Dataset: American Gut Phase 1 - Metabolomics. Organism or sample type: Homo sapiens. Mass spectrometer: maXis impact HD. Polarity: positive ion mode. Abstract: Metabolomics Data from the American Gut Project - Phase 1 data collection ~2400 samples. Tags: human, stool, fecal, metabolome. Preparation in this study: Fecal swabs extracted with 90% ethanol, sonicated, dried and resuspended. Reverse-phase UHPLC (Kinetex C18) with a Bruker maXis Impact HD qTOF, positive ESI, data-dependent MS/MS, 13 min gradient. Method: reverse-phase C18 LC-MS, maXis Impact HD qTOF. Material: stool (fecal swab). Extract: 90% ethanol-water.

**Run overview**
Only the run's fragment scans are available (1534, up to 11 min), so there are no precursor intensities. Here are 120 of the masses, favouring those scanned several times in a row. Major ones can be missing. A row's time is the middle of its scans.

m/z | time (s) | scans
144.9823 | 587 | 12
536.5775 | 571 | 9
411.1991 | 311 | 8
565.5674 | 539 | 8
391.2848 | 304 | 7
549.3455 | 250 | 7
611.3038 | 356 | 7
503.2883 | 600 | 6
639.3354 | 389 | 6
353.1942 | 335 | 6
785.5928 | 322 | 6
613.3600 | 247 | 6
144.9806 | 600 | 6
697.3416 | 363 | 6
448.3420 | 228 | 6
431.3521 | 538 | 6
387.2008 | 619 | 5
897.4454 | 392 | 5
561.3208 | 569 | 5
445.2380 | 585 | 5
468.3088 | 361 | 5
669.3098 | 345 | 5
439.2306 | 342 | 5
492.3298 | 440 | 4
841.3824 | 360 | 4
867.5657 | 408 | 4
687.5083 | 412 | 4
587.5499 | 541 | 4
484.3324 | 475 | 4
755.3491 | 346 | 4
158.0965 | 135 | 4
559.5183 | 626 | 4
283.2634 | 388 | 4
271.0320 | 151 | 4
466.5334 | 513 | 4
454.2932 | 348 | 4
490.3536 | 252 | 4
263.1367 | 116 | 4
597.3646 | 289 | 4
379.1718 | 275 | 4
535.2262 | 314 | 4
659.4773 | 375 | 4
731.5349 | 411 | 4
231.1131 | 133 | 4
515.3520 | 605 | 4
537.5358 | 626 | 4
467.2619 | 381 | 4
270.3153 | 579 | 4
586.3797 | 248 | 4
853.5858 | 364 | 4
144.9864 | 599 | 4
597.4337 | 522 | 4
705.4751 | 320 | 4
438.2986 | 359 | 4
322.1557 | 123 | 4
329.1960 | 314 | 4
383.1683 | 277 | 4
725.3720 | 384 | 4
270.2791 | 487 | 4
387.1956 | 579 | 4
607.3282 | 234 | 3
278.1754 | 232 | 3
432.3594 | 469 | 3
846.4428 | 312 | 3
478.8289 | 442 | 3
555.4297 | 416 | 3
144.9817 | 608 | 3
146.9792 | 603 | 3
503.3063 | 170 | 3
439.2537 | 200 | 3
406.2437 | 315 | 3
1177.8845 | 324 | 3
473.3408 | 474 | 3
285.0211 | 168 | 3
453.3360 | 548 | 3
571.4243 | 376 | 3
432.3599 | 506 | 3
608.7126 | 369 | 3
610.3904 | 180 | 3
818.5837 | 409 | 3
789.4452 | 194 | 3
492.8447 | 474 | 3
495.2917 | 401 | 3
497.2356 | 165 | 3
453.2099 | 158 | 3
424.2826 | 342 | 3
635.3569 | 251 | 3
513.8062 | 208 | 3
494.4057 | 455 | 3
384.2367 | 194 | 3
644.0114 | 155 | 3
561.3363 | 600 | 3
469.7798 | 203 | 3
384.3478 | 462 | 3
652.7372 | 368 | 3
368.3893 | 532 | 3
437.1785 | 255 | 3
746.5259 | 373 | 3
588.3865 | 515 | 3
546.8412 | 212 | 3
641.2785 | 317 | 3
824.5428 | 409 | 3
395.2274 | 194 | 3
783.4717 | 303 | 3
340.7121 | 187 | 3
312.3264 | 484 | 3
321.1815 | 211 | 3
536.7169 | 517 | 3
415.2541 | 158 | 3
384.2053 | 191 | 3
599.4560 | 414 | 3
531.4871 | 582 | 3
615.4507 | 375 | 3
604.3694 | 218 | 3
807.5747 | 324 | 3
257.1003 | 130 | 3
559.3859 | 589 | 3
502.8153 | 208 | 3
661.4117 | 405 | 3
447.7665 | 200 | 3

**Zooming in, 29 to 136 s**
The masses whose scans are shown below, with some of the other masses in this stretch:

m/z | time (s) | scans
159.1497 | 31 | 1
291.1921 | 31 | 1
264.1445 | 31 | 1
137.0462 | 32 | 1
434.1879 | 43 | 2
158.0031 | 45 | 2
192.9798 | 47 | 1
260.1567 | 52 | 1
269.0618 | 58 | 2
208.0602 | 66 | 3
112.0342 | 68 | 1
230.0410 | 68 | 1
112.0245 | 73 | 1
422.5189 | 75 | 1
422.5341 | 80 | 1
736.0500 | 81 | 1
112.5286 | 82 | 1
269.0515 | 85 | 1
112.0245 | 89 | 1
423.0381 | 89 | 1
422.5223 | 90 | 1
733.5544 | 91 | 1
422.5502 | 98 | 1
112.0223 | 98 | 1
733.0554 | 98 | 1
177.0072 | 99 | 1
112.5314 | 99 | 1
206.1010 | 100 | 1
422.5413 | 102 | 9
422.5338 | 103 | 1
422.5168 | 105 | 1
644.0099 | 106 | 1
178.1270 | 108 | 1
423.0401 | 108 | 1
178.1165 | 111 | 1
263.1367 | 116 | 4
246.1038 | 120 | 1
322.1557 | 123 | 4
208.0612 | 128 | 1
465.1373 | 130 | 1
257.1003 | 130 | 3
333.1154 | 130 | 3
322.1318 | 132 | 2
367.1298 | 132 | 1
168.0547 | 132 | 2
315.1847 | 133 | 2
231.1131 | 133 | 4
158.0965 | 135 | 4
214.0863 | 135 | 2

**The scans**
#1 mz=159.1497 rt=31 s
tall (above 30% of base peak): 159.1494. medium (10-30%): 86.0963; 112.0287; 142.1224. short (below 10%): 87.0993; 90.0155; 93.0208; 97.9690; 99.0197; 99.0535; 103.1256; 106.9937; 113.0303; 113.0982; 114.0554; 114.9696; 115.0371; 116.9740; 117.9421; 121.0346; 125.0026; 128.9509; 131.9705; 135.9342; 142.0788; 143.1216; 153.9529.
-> The ion is C8H19N2O+. A better scan would help confirm this.

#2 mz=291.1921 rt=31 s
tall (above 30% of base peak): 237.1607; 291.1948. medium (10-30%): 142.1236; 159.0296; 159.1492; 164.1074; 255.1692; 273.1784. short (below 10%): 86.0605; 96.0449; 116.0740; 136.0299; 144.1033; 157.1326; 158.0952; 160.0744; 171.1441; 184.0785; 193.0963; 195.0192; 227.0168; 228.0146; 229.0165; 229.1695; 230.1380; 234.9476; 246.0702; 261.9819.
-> Losses from the precursor: 3 H2O to 237.1607, C5H8O4 to 159.1492. Candidate ion formulas, none certain: C13H27N2O5+ 0.75. The first would be C13H26N2O5 as [M+H]+. Under C13H27N2O5+: fragments: 255.1692 C13H23N2O3+, 237.1607 C13H21N2O2+, 230.1380 C11H20NO4+, 193.0963 C10H13N2O2+, 164.1074 C10H14NO+, 160.0744 C10H10NO+, 159.1492 C8H19N2O+, 158.0952 C11H12N+, 157.1326 C8H17N2O+, 96.0449 C5H6NO+, 86.0605 C4H8NO+.

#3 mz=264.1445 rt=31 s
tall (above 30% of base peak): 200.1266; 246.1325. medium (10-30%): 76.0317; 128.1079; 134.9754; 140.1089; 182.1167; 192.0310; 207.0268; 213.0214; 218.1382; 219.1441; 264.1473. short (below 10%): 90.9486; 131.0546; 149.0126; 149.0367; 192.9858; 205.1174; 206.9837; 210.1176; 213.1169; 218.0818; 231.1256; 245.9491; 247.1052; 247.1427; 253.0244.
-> Tentative composition C11H22NO6+. (p = 0.82). Likely class: Carboxylic acids and derivatives.
Peak assignments: 182.1167 C10H16NO2+; 200.1266 C10H18NO3+ (CH2O2 + H2O lost); 218.1382 C10H20NO4+ (CH2O2 lost); 246.1325 C11H20NO5+ (H2O lost)

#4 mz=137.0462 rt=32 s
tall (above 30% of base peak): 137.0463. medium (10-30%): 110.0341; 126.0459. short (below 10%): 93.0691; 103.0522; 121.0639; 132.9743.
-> [M+H]+ of C5H4N4O; best candidate, uncertain: Allopurinol, Oc1ncnc2n[nH]cc12.

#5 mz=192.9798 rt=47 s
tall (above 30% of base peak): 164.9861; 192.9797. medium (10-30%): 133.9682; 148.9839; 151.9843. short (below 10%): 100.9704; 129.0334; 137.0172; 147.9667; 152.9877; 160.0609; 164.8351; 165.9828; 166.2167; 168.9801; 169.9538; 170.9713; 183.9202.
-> Likely inorganic or metal-containing ion. (p = 0.65)

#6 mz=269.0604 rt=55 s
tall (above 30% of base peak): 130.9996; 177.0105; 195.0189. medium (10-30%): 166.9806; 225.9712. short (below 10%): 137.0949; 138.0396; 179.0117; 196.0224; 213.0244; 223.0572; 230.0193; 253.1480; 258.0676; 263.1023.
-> Likely metal adduct ion. (p = 0.63)

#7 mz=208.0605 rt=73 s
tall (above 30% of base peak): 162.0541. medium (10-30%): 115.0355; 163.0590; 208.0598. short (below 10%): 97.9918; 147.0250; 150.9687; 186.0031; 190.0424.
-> Tentative composition C10H10NO4+. (p = 0.71).
Peak assignments: 162.0541 C9H8NO2+ (CH2O2 lost); 208.0598 C10H10NO4+ precursor

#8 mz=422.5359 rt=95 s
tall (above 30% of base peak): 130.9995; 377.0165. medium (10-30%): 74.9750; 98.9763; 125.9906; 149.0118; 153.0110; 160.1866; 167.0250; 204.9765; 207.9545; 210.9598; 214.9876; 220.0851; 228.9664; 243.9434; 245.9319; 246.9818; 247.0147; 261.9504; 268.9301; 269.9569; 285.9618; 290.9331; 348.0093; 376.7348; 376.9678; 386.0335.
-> Likely inorganic or metal-containing ion. (p = 0.65)

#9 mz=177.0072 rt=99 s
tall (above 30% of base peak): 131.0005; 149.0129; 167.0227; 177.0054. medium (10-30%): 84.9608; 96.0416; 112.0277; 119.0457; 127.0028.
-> Likely metal adduct ion. (p = 0.97)

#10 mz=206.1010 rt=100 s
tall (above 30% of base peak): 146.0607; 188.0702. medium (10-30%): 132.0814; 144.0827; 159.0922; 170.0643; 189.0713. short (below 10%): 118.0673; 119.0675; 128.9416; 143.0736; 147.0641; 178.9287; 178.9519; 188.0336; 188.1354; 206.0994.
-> Likely Tryptophan, NC(Cc1c[nH]c2ccccc12)C(=O)O (C11H12N2O2, [M+H]+). (p = 0.73) Likely class: Indoles and derivatives. The selected precursor is its M+1 isotope peak.

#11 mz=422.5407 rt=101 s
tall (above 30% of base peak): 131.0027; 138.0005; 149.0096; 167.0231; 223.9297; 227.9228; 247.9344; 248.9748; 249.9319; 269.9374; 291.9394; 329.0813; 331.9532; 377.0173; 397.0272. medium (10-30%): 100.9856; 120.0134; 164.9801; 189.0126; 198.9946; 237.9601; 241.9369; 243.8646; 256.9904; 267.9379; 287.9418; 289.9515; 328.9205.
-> Likely inorganic or metal-containing ion. (p = 0.65)

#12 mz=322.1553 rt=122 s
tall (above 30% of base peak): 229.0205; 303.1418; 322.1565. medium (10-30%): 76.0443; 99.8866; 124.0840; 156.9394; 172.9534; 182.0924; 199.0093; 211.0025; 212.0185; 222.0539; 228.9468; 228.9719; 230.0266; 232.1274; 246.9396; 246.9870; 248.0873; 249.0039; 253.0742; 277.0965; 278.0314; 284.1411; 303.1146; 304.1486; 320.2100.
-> Tentative composition C19H20N3O2+. A better scan would help confirm this.

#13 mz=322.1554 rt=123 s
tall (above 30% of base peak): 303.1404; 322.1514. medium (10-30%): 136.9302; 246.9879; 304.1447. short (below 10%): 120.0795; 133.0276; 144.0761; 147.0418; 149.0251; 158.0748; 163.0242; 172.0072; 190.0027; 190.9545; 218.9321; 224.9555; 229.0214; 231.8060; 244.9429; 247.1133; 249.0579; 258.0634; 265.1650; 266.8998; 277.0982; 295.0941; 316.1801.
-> Tentative composition C19H20N3O2+.

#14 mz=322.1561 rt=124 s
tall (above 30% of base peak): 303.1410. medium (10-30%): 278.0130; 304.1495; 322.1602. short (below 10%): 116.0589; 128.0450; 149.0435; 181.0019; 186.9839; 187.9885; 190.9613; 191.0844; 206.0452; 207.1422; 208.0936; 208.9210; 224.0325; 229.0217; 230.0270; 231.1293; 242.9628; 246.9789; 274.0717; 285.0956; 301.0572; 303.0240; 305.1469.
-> Tentative composition C19H20N3O2+. A better scan would help confirm this.

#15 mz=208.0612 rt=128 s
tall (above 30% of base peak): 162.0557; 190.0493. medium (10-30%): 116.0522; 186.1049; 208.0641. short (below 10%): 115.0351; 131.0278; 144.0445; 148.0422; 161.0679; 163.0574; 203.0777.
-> The ion is C10H10NO4+. A better scan would help confirm this.

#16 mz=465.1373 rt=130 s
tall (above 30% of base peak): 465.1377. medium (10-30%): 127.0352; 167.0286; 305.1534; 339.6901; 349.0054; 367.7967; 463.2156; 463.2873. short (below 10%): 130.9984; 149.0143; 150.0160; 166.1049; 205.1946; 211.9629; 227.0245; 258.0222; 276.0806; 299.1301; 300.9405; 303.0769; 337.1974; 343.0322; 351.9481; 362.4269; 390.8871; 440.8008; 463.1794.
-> Tentative composition C20H26NaO11+. A better scan would help confirm this.

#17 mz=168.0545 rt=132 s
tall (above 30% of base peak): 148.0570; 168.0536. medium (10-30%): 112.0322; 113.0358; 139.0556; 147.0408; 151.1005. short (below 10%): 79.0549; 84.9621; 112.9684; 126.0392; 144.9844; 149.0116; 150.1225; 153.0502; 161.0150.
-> Not annotated.

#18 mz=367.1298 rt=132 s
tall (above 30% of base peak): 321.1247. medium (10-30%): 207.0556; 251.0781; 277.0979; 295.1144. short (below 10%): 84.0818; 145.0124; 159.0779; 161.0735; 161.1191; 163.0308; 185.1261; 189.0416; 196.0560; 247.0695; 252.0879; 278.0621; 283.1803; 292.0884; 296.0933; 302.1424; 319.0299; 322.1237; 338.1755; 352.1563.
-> Tentative composition C20H19N2O5+. A better scan would help confirm this. (p = 0.81).
Peak assignments: 145.0124 C5H5O5+; 207.0556 C13H7N2O+; 247.0695 C12H11N2O4+; 251.0781 C12H13NO5+•; 277.0979 C17H13N2O2+ (C3H6O3 lost); 321.1247 C19H17N2O3+ (CH2O2 lost)

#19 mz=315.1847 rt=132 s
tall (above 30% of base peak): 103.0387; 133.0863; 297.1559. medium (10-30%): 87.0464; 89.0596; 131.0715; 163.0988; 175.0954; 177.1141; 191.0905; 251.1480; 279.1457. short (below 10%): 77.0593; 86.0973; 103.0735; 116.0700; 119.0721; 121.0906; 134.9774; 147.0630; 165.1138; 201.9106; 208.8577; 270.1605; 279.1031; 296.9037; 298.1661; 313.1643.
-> Likely magnesium adduct ion: MgC15H31O3S+. (p = 0.50)

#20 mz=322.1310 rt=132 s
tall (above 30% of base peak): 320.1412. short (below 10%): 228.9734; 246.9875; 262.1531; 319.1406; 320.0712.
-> Tentative composition C17H16N5O2+. A better scan would help confirm this. Much of the strong signal is not assigned to this ion.

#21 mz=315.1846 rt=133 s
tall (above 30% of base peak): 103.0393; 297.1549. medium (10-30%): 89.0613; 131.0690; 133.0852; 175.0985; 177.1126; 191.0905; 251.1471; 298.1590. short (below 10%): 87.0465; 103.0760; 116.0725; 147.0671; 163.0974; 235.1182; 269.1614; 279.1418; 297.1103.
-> Likely magnesium adduct ion: MgC15H31O3S+. (p = 0.50)

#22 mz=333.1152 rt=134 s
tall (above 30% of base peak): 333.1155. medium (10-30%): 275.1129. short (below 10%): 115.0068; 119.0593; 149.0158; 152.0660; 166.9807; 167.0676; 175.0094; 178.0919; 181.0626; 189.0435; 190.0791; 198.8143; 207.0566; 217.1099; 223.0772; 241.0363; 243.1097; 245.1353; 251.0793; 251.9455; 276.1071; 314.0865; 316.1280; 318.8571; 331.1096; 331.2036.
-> Tentative composition C12H22NaO9+. A better scan would help confirm this.

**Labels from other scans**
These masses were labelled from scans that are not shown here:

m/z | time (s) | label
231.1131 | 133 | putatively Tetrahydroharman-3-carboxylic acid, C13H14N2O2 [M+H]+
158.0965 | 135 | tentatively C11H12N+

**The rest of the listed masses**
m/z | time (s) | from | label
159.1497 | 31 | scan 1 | probably C8H19N2O+
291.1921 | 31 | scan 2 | unassigned
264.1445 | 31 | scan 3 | tentatively C11H22NO6+
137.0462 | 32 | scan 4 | tentatively Allopurinol, C5H4N4O [M+H]+
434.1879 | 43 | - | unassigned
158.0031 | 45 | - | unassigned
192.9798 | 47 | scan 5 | probably an inorganic or metal-containing ion
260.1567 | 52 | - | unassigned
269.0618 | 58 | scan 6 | probably a metal adduct ion
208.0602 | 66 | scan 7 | tentatively C10H10NO4+
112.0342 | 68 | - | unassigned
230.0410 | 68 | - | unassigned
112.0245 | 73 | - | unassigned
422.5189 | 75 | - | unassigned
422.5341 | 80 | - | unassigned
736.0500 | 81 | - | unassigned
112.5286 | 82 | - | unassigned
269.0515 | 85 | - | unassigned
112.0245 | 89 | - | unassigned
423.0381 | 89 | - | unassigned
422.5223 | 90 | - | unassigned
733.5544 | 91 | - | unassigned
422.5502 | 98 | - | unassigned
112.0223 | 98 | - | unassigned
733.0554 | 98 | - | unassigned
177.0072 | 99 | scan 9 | probably a metal adduct ion
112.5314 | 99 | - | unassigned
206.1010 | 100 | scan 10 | perhaps an isotope peak of C11H13N2O2+
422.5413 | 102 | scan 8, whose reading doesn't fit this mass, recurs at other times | unassigned (perhaps background, or a peak's tail)
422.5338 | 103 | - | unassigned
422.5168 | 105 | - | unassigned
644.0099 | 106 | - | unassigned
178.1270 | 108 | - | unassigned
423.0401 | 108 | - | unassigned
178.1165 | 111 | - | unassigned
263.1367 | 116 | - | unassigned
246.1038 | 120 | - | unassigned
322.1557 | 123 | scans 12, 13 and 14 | tentatively C19H20N3O2+
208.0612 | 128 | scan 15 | probably C10H10NO4+
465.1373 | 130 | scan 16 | tentatively C20H26NaO11+
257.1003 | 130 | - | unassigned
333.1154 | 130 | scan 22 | tentatively C12H22NaO9+
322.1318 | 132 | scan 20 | tentatively C17H16N5O2+ (the spectrum may be mixed)
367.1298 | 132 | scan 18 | tentatively C20H19N2O5+
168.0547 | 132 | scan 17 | unassigned
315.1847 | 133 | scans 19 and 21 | probably a magnesium adduct ion, in a PEG-type series, so probably a contaminant
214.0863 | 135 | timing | probably [M+H-NH3]+ of the molecule that gives 231.1131 (putatively Tetrahydroharman-3-carboxylic acid)

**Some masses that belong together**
- At 133 s, 2 masses probably come from one molecule, putatively Tetrahydroharman-3-carboxylic acid (C13H14N2O2): 231.1131 [M+H]+ and 214.0863 [M+H-NH3]+.